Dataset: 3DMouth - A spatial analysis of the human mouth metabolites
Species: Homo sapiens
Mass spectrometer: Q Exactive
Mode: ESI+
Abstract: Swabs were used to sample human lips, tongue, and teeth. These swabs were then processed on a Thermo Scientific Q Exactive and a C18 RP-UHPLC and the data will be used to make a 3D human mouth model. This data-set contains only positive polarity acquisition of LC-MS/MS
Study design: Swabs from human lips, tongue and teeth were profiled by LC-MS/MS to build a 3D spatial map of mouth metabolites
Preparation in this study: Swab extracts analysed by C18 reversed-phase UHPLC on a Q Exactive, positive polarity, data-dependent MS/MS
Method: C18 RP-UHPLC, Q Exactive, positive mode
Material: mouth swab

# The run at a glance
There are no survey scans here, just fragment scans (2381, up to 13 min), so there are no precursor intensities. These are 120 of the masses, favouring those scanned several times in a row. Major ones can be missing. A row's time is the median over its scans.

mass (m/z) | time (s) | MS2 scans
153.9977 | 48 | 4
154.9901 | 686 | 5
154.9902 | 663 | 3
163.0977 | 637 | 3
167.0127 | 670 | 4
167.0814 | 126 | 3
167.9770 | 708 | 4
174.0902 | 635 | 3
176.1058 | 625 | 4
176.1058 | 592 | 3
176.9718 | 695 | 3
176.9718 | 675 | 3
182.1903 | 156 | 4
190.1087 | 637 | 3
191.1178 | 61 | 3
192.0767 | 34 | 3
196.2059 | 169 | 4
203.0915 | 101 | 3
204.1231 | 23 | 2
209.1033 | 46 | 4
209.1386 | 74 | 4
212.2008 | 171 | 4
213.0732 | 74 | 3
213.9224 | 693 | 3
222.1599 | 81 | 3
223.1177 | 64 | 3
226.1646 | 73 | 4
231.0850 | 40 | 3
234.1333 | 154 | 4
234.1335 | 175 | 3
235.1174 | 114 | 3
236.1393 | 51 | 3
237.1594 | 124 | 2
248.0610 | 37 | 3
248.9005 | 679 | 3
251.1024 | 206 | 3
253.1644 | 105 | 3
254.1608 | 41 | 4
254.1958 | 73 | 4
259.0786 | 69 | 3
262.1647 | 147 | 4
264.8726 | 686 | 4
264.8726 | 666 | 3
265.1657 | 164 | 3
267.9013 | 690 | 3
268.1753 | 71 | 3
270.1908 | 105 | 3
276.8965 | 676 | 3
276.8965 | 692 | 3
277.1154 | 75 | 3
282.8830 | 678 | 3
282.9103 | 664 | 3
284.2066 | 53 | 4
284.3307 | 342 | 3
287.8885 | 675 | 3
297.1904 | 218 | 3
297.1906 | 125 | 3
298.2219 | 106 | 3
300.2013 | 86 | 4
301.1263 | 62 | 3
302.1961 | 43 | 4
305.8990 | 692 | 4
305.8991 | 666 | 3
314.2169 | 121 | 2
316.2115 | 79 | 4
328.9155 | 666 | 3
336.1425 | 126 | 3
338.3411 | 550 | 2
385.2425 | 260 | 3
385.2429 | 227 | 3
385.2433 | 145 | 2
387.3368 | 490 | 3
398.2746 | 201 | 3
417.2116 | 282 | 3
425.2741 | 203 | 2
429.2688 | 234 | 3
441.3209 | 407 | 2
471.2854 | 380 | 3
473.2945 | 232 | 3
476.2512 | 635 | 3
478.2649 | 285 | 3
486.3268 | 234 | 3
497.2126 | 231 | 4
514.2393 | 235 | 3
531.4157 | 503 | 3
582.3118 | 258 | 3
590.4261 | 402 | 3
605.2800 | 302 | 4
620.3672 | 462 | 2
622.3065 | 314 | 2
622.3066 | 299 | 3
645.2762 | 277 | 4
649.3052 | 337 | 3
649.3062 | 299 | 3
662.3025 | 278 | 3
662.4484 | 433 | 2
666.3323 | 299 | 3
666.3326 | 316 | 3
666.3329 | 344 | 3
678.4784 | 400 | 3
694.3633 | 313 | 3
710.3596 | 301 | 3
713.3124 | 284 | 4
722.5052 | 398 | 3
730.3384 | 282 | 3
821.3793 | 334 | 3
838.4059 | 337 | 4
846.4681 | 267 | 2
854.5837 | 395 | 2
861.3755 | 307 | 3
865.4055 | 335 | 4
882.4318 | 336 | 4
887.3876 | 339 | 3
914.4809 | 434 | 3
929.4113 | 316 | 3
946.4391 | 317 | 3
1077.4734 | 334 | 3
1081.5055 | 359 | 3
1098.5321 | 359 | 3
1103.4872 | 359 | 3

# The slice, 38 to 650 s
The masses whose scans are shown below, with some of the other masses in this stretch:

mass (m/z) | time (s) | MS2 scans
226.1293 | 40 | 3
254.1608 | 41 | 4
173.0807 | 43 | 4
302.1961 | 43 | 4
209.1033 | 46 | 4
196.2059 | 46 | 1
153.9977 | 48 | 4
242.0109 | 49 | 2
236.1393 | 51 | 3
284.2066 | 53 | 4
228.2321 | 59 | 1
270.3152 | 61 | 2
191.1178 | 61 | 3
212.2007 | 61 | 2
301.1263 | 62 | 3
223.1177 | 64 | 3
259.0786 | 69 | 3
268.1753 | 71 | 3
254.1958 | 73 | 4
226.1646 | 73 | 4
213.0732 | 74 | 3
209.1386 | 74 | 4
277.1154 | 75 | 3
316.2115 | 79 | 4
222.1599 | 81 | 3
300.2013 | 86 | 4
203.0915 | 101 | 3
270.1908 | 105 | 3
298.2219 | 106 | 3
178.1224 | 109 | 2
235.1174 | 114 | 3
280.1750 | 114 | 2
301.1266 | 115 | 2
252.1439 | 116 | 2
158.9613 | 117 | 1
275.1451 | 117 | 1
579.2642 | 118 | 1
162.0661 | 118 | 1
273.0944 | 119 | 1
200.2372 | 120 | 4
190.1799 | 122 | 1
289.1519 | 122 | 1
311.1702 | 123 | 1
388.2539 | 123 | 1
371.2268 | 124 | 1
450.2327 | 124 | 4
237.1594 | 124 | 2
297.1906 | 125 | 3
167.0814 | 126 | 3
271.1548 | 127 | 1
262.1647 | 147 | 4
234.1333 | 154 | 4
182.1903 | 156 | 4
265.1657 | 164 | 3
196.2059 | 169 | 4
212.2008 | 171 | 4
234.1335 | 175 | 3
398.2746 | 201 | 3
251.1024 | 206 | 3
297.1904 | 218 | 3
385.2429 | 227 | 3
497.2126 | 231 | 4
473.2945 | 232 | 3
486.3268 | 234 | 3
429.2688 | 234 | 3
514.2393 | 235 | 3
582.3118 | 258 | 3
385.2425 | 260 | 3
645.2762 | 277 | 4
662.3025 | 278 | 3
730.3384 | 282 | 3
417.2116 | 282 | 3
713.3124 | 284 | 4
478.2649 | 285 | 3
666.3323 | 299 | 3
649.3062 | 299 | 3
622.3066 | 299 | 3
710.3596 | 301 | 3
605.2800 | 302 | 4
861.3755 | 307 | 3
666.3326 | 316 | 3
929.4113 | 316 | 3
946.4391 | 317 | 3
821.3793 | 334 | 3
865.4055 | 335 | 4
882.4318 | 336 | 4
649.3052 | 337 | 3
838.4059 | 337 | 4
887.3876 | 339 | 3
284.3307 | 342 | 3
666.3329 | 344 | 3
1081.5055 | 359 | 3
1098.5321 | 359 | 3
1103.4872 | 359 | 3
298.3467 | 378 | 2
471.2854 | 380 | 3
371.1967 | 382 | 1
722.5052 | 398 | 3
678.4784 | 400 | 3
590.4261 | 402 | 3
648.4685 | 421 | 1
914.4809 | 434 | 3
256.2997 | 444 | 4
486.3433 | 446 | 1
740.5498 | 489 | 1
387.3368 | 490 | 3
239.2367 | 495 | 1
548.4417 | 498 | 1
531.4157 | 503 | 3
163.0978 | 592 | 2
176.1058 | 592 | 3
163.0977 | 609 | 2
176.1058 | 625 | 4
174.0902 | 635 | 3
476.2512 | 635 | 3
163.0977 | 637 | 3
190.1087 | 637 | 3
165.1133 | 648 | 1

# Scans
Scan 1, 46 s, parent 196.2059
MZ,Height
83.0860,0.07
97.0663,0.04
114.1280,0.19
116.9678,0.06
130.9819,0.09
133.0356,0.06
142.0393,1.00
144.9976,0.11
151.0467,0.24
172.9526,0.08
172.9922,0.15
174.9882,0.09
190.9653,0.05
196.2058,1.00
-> Tentative composition C13H26N+. A better scan would help confirm this. Much of the strong signal is not assigned to this ion.

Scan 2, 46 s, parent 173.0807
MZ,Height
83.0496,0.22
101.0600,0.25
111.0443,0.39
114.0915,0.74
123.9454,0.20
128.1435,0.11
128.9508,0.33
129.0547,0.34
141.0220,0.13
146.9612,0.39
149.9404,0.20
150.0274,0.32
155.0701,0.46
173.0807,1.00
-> Tentative composition C8H13O4+. May be an in-source fragment.

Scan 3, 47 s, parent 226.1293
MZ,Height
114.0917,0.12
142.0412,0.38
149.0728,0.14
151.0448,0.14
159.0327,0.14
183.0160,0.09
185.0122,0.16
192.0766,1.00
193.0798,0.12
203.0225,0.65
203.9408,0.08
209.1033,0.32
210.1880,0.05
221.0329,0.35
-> Neutral losses: NH3 to 209.1033. Assigned ions: 209.1033 C9H13N4O2+, 149.0728 C8H9N2O+. Tentative composition C9H16N5O2+. Much of the strong signal is not assigned to this ion.

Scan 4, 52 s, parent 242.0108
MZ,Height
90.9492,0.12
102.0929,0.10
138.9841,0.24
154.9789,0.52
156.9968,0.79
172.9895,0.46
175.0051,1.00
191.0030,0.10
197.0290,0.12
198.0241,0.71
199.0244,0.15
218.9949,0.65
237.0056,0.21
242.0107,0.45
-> Probably not a sample metabolite as such: iron adduct ion, FeC8H12NO4+. Confidence 0.91.

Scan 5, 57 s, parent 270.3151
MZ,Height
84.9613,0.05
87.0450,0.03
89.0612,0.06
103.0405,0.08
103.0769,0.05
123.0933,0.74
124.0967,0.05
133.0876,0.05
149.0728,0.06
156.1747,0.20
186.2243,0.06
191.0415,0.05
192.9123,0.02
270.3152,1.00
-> Tentative composition C18H40N+. A better scan would help confirm this.

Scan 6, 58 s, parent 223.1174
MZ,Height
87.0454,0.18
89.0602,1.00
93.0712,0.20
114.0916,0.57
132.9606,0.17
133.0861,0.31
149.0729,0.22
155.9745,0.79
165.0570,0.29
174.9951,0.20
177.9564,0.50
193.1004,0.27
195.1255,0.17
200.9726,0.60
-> C9H19O6+; most likely C9H18O6 as [M+H]+. No structure assigned. Much of the strong signal is not assigned to this ion.

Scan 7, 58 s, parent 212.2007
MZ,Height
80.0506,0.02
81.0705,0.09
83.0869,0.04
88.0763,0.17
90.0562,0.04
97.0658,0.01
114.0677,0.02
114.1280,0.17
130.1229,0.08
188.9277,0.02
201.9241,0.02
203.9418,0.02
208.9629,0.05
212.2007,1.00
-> Fragment formulas: 130.1229 C7H16NO+, 114.1280 C7H16N+, 88.0763 C4H10NO+, 81.0705 C6H9+. C13H26NO+; most likely C13H25NO as [M+H]+. No structure assigned. Confidence 0.82.

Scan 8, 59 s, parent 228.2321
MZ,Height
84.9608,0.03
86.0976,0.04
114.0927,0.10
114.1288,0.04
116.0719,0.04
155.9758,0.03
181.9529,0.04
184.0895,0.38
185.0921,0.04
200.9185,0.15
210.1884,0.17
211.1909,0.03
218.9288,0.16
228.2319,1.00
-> Composition C14H30NO+; not identified further. A better scan would help confirm this.

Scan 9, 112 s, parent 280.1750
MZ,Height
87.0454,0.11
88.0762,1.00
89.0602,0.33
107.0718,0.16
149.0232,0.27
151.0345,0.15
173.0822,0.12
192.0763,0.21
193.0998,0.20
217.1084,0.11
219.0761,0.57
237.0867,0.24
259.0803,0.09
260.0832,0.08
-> Fragments: 217.1084 C10H17O5+, 107.0718 C4H11O3+, 89.0602 C4H9O2+, 87.0454 C4H7O2+. Tentative composition C12H26NO6+.

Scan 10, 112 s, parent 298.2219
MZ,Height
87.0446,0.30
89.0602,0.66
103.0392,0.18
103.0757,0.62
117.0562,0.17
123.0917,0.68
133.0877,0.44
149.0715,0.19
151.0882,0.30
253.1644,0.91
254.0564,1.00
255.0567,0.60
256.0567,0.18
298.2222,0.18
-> Neutral losses: C2H7N to 253.1644. Tentative composition C13H32NO6+. A better scan would help confirm this. Confidence 0.68.

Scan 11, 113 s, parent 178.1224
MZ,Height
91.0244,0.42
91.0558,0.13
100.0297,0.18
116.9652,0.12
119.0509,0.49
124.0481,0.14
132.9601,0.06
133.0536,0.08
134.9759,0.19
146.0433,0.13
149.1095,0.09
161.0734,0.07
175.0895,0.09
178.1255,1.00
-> Composition C11H16NO+; not identified further. A better scan would help confirm this.

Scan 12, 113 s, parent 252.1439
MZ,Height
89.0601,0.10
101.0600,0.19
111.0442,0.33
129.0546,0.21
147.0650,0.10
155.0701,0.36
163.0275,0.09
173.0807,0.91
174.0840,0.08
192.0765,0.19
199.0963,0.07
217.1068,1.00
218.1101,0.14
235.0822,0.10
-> Neutral losses: H2O + NH3 to 217.1068. Fragment formulas: 217.1068 C10H17O5+, 173.0807 C8H13O4+, 129.0546 C6H9O3+, 111.0442 C6H7O2+, 101.0600 C5H9O2+, 89.0601 C4H9O2+. Tentatively 6-[2-(2-hydroxyethoxy)ethoxy]-6-oxohexanoic acid, O=C(O)CCCCC(=O)OCCOCCO or a related isomer (C10H18O6, [M+NH4]+). Confidence 0.52.
Structure candidates for C10H18O6 [M+NH4]+, most likely first: 6-[2-(2-hydroxyethoxy)ethoxy]-6-oxohexanoic acid, O=C(O)CCCCC(=O)OCCOCCO (0.41); bis(2-hydroxyethyl) hexanedioate, O=C(CCCCC(=O)OCCO)OCCO (0.22); bis(2-hydroxyethyl) 3-methylpentanedioate, CC(CC(=O)OCCO)CC(=O)OCCO (0.04); not listed (0.33)

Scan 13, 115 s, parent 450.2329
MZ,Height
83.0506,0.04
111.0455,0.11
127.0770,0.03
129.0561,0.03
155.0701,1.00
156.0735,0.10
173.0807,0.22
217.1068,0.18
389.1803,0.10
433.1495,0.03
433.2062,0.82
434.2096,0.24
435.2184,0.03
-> Neutral losses: NH3 to 433.2062. Peaks explained: 433.2062 C20H33O10+, 217.1068 C10H17O5+, 173.0807 C8H13O4+. Likely 1,4,7,14,17,20-hexaoxacyclohexacosane-8,13,21,26-tetrone, O=C1CCCCC(=O)OCCOCCOC(=O)CCCCC(=O)OCCOCCO1 (C20H32O10, [M+NH4]+). Confidence 0.74. Class: Carboxylic acids and derivatives.
Structure candidates for C20H32O10 [M+NH4]+, most likely first: 1,4,7,14,17,20-hexaoxacyclohexacosane-8,13,21,26-tetrone, O=C1CCCCC(=O)OCCOCCOC(=O)CCCCC(=O)OCCOCCO1 (0.74); not listed (0.26)

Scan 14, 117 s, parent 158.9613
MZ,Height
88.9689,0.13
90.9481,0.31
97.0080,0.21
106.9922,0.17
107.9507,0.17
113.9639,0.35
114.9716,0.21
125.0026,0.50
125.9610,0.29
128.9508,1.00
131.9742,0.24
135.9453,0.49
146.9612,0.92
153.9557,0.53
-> Likely salt cluster ion. Confidence 0.80.

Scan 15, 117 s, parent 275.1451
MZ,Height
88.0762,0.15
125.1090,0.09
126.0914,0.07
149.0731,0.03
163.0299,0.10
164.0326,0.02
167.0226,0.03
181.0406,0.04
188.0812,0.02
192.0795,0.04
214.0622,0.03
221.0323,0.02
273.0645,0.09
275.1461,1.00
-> Tentative composition C11H24NaO6+. Another ion of the same compound would help confirm this.

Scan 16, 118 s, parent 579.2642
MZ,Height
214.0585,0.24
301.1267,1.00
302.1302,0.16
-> C26H36N8NaO6+; most likely C13H18N4O3 as [2M+Na]+. No structure assigned. Another ion of the same compound would help confirm this. Confidence 0.73.

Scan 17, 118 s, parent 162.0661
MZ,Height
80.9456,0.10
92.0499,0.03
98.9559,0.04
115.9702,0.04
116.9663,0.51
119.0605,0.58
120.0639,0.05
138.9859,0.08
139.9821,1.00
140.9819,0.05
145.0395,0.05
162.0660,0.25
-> Neutral losses: HNCO to 119.0605. Fragments: 145.0395 C8H5N2O+, 119.0605 C7H7N2+. C8H8N3O+; most likely C8H7N3O as [M+H]+. No structure assigned. Much of the strong signal is not assigned to this ion.

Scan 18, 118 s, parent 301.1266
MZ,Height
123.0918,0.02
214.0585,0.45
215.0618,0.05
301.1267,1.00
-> Comes out with scan 16, and the two masses fit one molecule, C13H18N4O3, as [2M+Na]+ there and [M+Na]+ here. Going by this scan only: Tentatively O=C(CCCCC(=O)OCCOCCO)OCCO or a related isomer (C12H22O7, [M+Na]+). Another ion of the same compound would help confirm this. Confidence 0.51.

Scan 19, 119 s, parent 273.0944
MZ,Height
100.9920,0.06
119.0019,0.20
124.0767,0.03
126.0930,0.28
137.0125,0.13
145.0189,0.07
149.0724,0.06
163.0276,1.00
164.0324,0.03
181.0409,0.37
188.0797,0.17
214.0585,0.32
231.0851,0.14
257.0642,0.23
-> Neutral losses: C2H2O to 231.0851. Composition C10H18NaO7+; not identified further. Another ion of the same compound would help confirm this.

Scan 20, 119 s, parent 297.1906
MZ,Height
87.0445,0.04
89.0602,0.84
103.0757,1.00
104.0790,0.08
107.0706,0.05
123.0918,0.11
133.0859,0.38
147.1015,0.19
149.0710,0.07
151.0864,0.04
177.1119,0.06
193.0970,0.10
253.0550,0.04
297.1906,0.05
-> Peaks explained: 177.1119 C8H17O4+, 147.1015 C7H15O3+, 107.0706 C4H11O3+, 103.0757 C5H11O2+, 89.0602 C4H9O2+, 87.0445 C4H7O2+. Tentatively hexaethylene glycol monomethyl ether, COCCOCCOCCOCCOCCOCCO or a related isomer (C13H28O7, [M+H]+). Confidence 0.52. Class: Organooxygen compounds.
Structure candidates for C13H28O7 [M+H]+, most likely first: hexaethylene glycol monomethyl ether, COCCOCCOCCOCCOCCOCCO (0.45); not listed (0.55)

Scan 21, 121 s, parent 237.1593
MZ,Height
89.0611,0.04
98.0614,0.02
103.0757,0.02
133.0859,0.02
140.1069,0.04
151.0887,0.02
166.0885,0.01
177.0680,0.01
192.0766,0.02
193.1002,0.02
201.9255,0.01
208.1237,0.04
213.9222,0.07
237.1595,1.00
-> Tentative composition C13H21N2O2+. A better scan would help confirm this. Confidence 0.84.

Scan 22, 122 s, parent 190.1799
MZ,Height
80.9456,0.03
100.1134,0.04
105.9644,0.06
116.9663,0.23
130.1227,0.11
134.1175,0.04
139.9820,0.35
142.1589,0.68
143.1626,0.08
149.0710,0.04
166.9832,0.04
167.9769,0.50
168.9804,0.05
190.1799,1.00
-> Assigned product ions: 142.1589 C9H20N+, 130.1227 C7H16NO+, 100.1134 C6H14N+. C10H24NO2+; most likely C10H23NO2 as [M+H]+. No structure assigned.

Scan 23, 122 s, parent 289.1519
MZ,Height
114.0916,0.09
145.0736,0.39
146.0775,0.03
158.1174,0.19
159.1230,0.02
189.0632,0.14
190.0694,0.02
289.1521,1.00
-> Assigned product ions: 189.0632 C8H10N2NaO2+, 158.1174 C8H16NO2+, 145.0736 C7H10N2Na+, 114.0916 C6H12NO+. Tentative composition C14H22N2NaO3+. Confidence 0.69.

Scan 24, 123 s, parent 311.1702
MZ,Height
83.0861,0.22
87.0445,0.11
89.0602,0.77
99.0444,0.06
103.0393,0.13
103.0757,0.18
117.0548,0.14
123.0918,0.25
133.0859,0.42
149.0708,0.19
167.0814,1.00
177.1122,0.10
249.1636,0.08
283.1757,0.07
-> Fragment formulas: 89.0602 C4H9O2+, 83.0861 C6H11+. Tentative composition C13H27O8+. Confidence 0.69.

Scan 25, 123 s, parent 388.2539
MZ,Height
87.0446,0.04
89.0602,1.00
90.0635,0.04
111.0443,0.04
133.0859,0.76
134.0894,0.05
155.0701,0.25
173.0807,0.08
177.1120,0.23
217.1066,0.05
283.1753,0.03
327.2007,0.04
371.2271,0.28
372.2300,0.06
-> Neutral losses: NH3 to 371.2271. Fragments: 371.2271 C16H35O9+, 177.1120 C8H17O4+, 173.0807 C8H13O4+, 89.0602 C4H9O2+, 87.0446 C4H7O2+. [M+NH4]+ of C16H34O9; best candidate, uncertain: Octaethylene glycol, OCCOCCOCCOCCOCCOCCOCCOCCO. Confidence 0.54. Class: Organooxygen compounds.
Structure candidates for C16H34O9 [M+NH4]+, most likely first: Octaethylene glycol, OCCOCCOCCOCCOCCOCCOCCOCCO (0.54); not listed (0.46)

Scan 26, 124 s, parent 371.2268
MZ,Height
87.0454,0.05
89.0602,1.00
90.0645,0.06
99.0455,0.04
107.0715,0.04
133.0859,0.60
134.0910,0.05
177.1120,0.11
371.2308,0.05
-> Comes out with scan 25, and together they fit one molecule, C16H34O9, as [M+NH4]+ there and [M+H]+ here. Fragments: 177.1120 C8H17O4+, 89.0602 C4H9O2+, 87.0454 C4H7O2+. Best structure, with high confidence: Octaethylene glycol, OCCOCCOCCOCCOCCOCCOCCOCCO (C16H34O9, [M+H]+). Confidence 0.92. Class: Organooxygen compounds.
Structure candidates for C16H34O9 [M+H]+, most likely first: Octaethylene glycol, OCCOCCOCCOCCOCCOCCOCCOCCO (0.92); not listed (0.08)

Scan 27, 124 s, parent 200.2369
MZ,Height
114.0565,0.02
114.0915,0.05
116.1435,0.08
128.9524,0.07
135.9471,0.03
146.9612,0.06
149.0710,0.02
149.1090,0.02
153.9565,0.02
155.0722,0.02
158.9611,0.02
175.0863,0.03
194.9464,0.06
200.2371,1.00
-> Tentative composition C13H30N+.

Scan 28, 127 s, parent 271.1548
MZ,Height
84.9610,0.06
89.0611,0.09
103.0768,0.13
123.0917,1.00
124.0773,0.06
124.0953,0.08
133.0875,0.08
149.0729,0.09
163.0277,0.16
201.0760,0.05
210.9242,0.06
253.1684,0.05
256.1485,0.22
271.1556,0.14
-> Assigned ions: 201.0760 C10H9N4O+, 149.0729 C8H9N2O+, 124.0773 C7H10NO+, 123.0917 C7H11N2+. Tentative composition C15H19N4O+. Confidence 0.54.
Structure candidates for C15H18N4O [M+H]+, most likely first: 1,3-bis(5-amino-2-methylphenyl)urea, Cc1ccc(N)cc1NC(=O)Nc1cc(N)ccc1C (0.23); 1,3-bis(3-amino-4-methylphenyl)urea, Cc1ccc(NC(=O)Nc2ccc(C)c(N)c2)cc1N (0.07); not listed (0.70)

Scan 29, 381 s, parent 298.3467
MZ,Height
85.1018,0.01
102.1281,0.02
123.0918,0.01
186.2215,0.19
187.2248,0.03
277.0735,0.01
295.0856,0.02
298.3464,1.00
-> Fragments: 186.2215 C12H28N+, 102.1281 C6H16N+. Composition C20H44N+; not identified further. Confidence 0.97. Class: Organonitrogen compounds.

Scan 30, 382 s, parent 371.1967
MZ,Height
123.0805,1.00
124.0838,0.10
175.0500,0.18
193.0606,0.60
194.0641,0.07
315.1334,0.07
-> C21H27N2O4+; most likely C21H26N2O4 as [M+H]+. No structure assigned. Confidence 0.92. Class: Benzene and substituted derivatives.

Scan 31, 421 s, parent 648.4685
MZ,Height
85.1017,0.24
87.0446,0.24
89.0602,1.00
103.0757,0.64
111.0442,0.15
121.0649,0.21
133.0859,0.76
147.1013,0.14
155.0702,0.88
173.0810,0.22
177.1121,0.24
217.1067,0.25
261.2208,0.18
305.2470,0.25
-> Assigned product ions: 217.1067 C10H17O5+, 103.0757 C5H11O2+. C34H66NO10+; most likely C34H62O10 as [M+NH4]+. No structure assigned. Confidence 0.99.

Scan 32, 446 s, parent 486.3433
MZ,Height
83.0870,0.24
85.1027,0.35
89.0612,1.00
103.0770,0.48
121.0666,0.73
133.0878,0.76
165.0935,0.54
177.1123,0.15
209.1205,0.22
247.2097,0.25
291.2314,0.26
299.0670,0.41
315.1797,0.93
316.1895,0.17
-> Fragment formulas: 315.1797 C16H27O6+, 165.0935 C10H13O2+, 121.0666 C8H9O+, 103.0770 C5H11O2+. Composition C26H48NO7+; not identified further. Confidence 0.91.

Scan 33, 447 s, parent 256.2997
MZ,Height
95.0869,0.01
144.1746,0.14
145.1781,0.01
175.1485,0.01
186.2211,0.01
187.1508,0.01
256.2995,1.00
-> Assigned product ions: 186.2211 C12H28N+, 144.1746 C9H22N+. Composition C17H38N+; not identified further. Confidence 1.00. Class: Organonitrogen compounds.

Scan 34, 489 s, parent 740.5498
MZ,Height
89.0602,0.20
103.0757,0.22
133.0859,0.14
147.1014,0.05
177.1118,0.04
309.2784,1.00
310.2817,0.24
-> Assigned product ions: 309.2784 C20H37O2+, 103.0757 C5H11O2+. C38H78NO12+; most likely C38H74O12 as [M+NH4]+. No structure assigned. Confidence 0.98. Class: Fatty Acyls.
Structure candidates for C38H74O12 [M+NH4]+, most likely first: CCCCCCCCC=CCCCCCCCC(=O)OCCOCCOCCOCCOCCOCCOCCOCCOCCOCCO (in silico) (0.22); not listed (0.78)

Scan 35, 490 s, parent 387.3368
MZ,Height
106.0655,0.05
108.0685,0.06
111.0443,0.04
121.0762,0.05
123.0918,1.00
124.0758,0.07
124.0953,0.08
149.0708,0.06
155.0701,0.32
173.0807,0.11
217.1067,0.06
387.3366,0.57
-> Fragment formulas: 149.0708 C8H9N2O+, 124.0758 C7H10NO+, 123.0918 C7H11N2+. C25H43N2O+; most likely C25H42N2O as [M+H]+. No structure assigned. Confidence 0.96. Class: Benzene and substituted derivatives.

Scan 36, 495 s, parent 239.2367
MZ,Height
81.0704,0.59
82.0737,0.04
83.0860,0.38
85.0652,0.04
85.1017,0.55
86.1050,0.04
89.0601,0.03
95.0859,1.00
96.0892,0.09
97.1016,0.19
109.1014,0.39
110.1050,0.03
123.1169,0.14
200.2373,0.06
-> Assigned ions: 95.0859 C7H11+, 81.0704 C6H9+. Composition C16H31O+; not identified further. Confidence 1.00. Class: Fatty Acyls.

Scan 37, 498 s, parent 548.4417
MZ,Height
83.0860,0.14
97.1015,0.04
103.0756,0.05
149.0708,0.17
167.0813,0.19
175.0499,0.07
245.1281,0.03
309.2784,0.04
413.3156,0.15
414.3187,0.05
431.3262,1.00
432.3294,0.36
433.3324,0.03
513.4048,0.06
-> Fragments: 431.3262 C26H43N2O3+, 167.0813 C8H11N2O2+, 149.0708 C8H9N2O+, 83.0860 C6H11+. C32H58N3O4+; most likely C32H54N2O4 as [M+NH4]+. No structure assigned. Confidence 0.92.

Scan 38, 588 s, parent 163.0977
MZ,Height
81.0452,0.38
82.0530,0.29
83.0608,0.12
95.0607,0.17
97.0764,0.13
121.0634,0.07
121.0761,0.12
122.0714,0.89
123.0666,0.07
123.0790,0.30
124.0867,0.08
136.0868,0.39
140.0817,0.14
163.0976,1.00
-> Peaks explained: 136.0868 C7H10N3+, 122.0714 C6H8N3+. Composition C8H11N4+; not identified further. Confidence 1.00.

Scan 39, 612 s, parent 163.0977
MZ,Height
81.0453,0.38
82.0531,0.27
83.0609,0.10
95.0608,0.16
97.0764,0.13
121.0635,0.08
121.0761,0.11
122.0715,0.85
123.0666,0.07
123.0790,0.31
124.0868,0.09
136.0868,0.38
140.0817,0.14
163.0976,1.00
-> Fragment formulas: 136.0868 C7H10N3+, 122.0715 C6H8N3+. Composition C8H11N4+; not identified further. Confidence 1.00.

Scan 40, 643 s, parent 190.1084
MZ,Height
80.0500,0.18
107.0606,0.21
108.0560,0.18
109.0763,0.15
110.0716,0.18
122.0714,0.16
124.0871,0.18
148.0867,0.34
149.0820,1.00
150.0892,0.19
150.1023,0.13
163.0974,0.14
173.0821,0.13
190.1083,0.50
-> Fragment formulas: 149.0820 C7H9N4+, 148.0867 C8H10N3+, 107.0606 C6H7N2+. Composition C9H12N5+; not identified further. Confidence 0.97.

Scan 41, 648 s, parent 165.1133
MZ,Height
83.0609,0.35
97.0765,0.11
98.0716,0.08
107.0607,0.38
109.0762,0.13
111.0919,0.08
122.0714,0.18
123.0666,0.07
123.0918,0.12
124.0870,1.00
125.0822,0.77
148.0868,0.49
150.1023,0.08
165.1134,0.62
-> Fragment formulas: 125.0822 C5H9N4+, 124.0870 C6H10N3+. Composition C8H13N4+; not identified further. Confidence 1.00.

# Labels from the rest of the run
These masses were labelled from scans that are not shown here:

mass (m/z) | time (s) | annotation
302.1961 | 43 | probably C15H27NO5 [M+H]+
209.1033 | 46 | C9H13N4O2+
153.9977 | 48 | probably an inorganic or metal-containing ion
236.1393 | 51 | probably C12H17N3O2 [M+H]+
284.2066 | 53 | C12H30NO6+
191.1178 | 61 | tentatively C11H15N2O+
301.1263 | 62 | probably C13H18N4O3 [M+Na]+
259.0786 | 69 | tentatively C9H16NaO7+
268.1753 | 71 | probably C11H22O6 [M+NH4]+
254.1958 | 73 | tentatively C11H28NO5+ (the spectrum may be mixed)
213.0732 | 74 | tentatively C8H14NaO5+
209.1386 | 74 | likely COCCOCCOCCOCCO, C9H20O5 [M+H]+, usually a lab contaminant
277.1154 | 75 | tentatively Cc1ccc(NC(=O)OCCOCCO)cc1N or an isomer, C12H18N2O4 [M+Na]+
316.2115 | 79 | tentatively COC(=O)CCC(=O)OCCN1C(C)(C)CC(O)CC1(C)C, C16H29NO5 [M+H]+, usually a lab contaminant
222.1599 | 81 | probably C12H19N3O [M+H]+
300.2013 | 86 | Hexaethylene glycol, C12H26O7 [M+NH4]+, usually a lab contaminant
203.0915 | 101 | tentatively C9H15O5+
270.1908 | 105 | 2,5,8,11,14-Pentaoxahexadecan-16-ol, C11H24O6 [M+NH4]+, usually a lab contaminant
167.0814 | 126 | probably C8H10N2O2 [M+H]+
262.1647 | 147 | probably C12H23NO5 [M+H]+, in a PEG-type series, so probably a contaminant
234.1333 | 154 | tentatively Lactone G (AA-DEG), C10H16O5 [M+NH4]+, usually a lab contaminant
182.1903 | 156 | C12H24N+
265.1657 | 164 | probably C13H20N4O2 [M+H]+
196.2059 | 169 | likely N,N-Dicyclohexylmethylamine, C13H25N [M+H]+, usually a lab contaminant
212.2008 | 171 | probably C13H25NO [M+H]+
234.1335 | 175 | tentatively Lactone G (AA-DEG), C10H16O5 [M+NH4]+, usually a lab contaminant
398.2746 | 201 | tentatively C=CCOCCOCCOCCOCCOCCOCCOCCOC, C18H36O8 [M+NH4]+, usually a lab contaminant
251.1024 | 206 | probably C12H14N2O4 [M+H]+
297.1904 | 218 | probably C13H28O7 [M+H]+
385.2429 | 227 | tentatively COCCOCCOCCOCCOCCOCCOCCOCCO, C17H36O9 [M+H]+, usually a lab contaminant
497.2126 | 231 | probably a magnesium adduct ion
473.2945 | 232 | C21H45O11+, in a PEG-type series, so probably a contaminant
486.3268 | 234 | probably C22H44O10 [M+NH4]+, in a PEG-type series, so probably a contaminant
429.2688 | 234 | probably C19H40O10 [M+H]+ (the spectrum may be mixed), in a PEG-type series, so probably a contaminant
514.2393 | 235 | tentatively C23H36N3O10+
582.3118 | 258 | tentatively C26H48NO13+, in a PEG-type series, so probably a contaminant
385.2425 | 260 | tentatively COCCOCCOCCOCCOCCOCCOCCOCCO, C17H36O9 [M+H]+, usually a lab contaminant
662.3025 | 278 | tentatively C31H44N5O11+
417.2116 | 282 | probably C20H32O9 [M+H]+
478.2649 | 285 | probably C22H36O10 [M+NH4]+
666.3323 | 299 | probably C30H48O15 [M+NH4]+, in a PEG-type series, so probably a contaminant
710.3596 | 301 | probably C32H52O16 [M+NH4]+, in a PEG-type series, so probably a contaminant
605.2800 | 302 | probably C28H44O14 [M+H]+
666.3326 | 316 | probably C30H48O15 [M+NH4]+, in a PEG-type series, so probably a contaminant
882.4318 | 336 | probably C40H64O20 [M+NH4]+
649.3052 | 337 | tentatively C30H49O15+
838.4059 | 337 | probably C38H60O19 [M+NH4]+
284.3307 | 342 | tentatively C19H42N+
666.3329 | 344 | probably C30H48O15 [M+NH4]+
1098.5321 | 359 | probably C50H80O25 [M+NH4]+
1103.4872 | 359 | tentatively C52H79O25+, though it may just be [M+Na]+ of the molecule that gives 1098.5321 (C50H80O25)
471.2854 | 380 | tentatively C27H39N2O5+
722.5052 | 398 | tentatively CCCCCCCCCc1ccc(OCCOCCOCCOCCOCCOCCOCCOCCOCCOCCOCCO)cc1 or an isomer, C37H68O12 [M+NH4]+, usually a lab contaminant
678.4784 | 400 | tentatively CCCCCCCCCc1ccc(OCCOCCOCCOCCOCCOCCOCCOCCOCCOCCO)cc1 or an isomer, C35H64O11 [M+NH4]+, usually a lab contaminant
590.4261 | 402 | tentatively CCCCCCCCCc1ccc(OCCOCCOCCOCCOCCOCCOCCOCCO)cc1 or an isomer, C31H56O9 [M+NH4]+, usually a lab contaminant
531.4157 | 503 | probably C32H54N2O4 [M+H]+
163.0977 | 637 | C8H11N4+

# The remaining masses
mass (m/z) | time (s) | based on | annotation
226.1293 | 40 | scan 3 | tentatively C9H16N5O2+ (the spectrum may be mixed)
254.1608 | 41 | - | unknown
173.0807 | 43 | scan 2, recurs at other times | tentatively C8H13O4+ (perhaps background, or a peak's tail)
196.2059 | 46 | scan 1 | tentatively C13H26N+ (the spectrum may be mixed)
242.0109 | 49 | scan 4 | probably an iron adduct ion
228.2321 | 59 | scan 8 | probably C14H30NO+
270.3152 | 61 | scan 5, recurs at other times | tentatively C18H40N+ (perhaps background, or a peak's tail)
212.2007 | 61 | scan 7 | probably C13H25NO [M+H]+
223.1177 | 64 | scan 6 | probably C9H18O6 [M+H]+ (the spectrum may be mixed)
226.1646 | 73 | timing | probably [M+NH4]+ of the molecule that gives 209.1386 (likely COCCOCCOCCOCCO), usually a lab contaminant
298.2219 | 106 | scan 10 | tentatively C13H32NO6+, in a PEG-type series, so probably a contaminant
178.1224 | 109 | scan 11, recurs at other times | probably C11H16NO+ (perhaps background, or a peak's tail)
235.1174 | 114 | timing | probably [M+H]+ of the molecule that gives 252.1439 (C10H18O6), usually a lab contaminant
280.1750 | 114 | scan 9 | tentatively C12H26NO6+
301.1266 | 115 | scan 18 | tentatively O=C(CCCCC(=O)OCCOCCO)OCCO or an isomer, C12H22O7 [M+Na]+, usually a lab contaminant
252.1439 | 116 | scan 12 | tentatively 6-[2-(2-hydroxyethoxy)ethoxy]-6-oxohexanoic acid or an isomer, C10H18O6 [M+NH4]+, usually a lab contaminant
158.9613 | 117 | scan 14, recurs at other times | probably a salt cluster ion (perhaps background, or a peak's tail)
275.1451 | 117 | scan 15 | tentatively C11H24NaO6+
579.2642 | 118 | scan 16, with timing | probably C13H18N4O3 [2M+Na]+, though it may just be [2M+Na]+ of the molecule that gives 301.1266 (tentatively O=C(CCCCC(=O)OCCOCCO)OCCO or an isomer), usually a lab contaminant
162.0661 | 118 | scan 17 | probably C8H7N3O [M+H]+ (the spectrum may be mixed)
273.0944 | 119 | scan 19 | probably C10H18NaO7+
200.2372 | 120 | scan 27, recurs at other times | tentatively C13H30N+ (perhaps background, or a peak's tail)
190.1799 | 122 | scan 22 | probably C10H23NO2 [M+H]+
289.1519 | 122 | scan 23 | tentatively C14H22N2NaO3+
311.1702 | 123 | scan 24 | tentatively C13H27O8+
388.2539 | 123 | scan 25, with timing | probably [M+NH4]+ of the molecule that gives 371.2268 (Octaethylene glycol), usually a lab contaminant
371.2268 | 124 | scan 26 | Octaethylene glycol, C16H34O9 [M+H]+, usually a lab contaminant
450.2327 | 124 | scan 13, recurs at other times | likely 1,4,7,14,17,20-hexaoxacyclohexacosane-8,13,21,26-tetrone, C20H32O10 [M+NH4]+, usually a lab contaminant (perhaps background, or a peak's tail)
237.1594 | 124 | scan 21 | tentatively C13H21N2O2+
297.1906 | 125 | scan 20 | tentatively hexaethylene glycol monomethyl ether or an isomer, C13H28O7 [M+H]+, usually a lab contaminant
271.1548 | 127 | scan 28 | tentatively C15H19N4O+
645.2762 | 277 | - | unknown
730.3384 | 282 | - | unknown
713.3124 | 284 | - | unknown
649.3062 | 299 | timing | probably [M+H]+ of the molecule that gives 666.3323 (C30H48O15), in a PEG-type series, so probably a contaminant
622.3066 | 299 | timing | probably [M+NH4]+ of the molecule that gives 605.2800 (C28H44O14)
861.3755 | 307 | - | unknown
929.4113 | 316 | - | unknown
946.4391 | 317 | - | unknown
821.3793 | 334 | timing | probably [M+H]+ of the molecule that gives 838.4059 (C38H60O19)
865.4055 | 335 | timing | probably [M+H]+ of the molecule that gives 882.4318 (C40H64O20)
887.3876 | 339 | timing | probably [M+Na]+ of the molecule that gives 882.4318 (C40H64O20)
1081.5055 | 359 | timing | probably [M+H]+ of the molecule that gives 1098.5321 (C50H80O25)
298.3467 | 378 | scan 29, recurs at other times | C20H44N+ (perhaps background, or a peak's tail)
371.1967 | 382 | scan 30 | probably C21H26N2O4 [M+H]+
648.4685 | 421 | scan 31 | probably C34H62O10 [M+NH4]+
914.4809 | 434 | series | probably a PEG-type polymer or detergent, one of a series with steps of C2H4O
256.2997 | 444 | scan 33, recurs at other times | C17H38N+ (perhaps background, or a peak's tail)
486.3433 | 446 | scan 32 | C26H48NO7+
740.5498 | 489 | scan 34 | probably C38H74O12 [M+NH4]+
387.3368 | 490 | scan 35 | probably C25H42N2O [M+H]+
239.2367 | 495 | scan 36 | C16H31O+
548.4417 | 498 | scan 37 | probably C32H54N2O4 [M+NH4]+
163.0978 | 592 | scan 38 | C8H11N4+
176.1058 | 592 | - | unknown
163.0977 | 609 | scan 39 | C8H11N4+
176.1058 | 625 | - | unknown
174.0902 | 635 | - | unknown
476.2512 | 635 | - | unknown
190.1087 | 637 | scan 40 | C9H12N5+
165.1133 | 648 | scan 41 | C8H13N4+

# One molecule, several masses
- At 74 s, 2 masses probably come from one molecule, likely COCCOCCOCCOCCO (C9H20O5), usually a lab contaminant: 209.1386 [M+H]+ and 226.1646 [M+NH4]+.
- At 116 s, 2 masses probably come from one molecule, tentatively 6-[2-(2-hydroxyethoxy)ethoxy]-6-oxohexanoic acid or an isomer (C10H18O6), usually a lab contaminant: 252.1439 [M+NH4]+ and 235.1174 [M+H]+.
- At 124 s, 2 masses probably come from one molecule, Octaethylene glycol (C16H34O9), usually a lab contaminant: 371.2268 [M+H]+ and 388.2539 [M+NH4]+.
- At 299 s, 2 masses probably come from one molecule, C30H48O15, in a PEG-type series, so probably a contaminant: 666.3323 [M+NH4]+ and 649.3062 [M+H]+.
- At 302 s, 2 masses probably come from one molecule, C28H44O14: 605.2800 [M+H]+ and 622.3066 [M+NH4]+.
- At 336 s, 3 masses probably come from one molecule, C40H64O20: 882.4318 [M+NH4]+, 865.4055 [M+H]+ and 887.3876 [M+Na]+.
- At 337 s, 2 masses probably come from one molecule, C38H60O19: 838.4059 [M+NH4]+ and 821.3793 [M+H]+.
- At 359 s, 2 masses probably come from one molecule, C50H80O25: 1098.5321 [M+NH4]+ and 1081.5055 [M+H]+.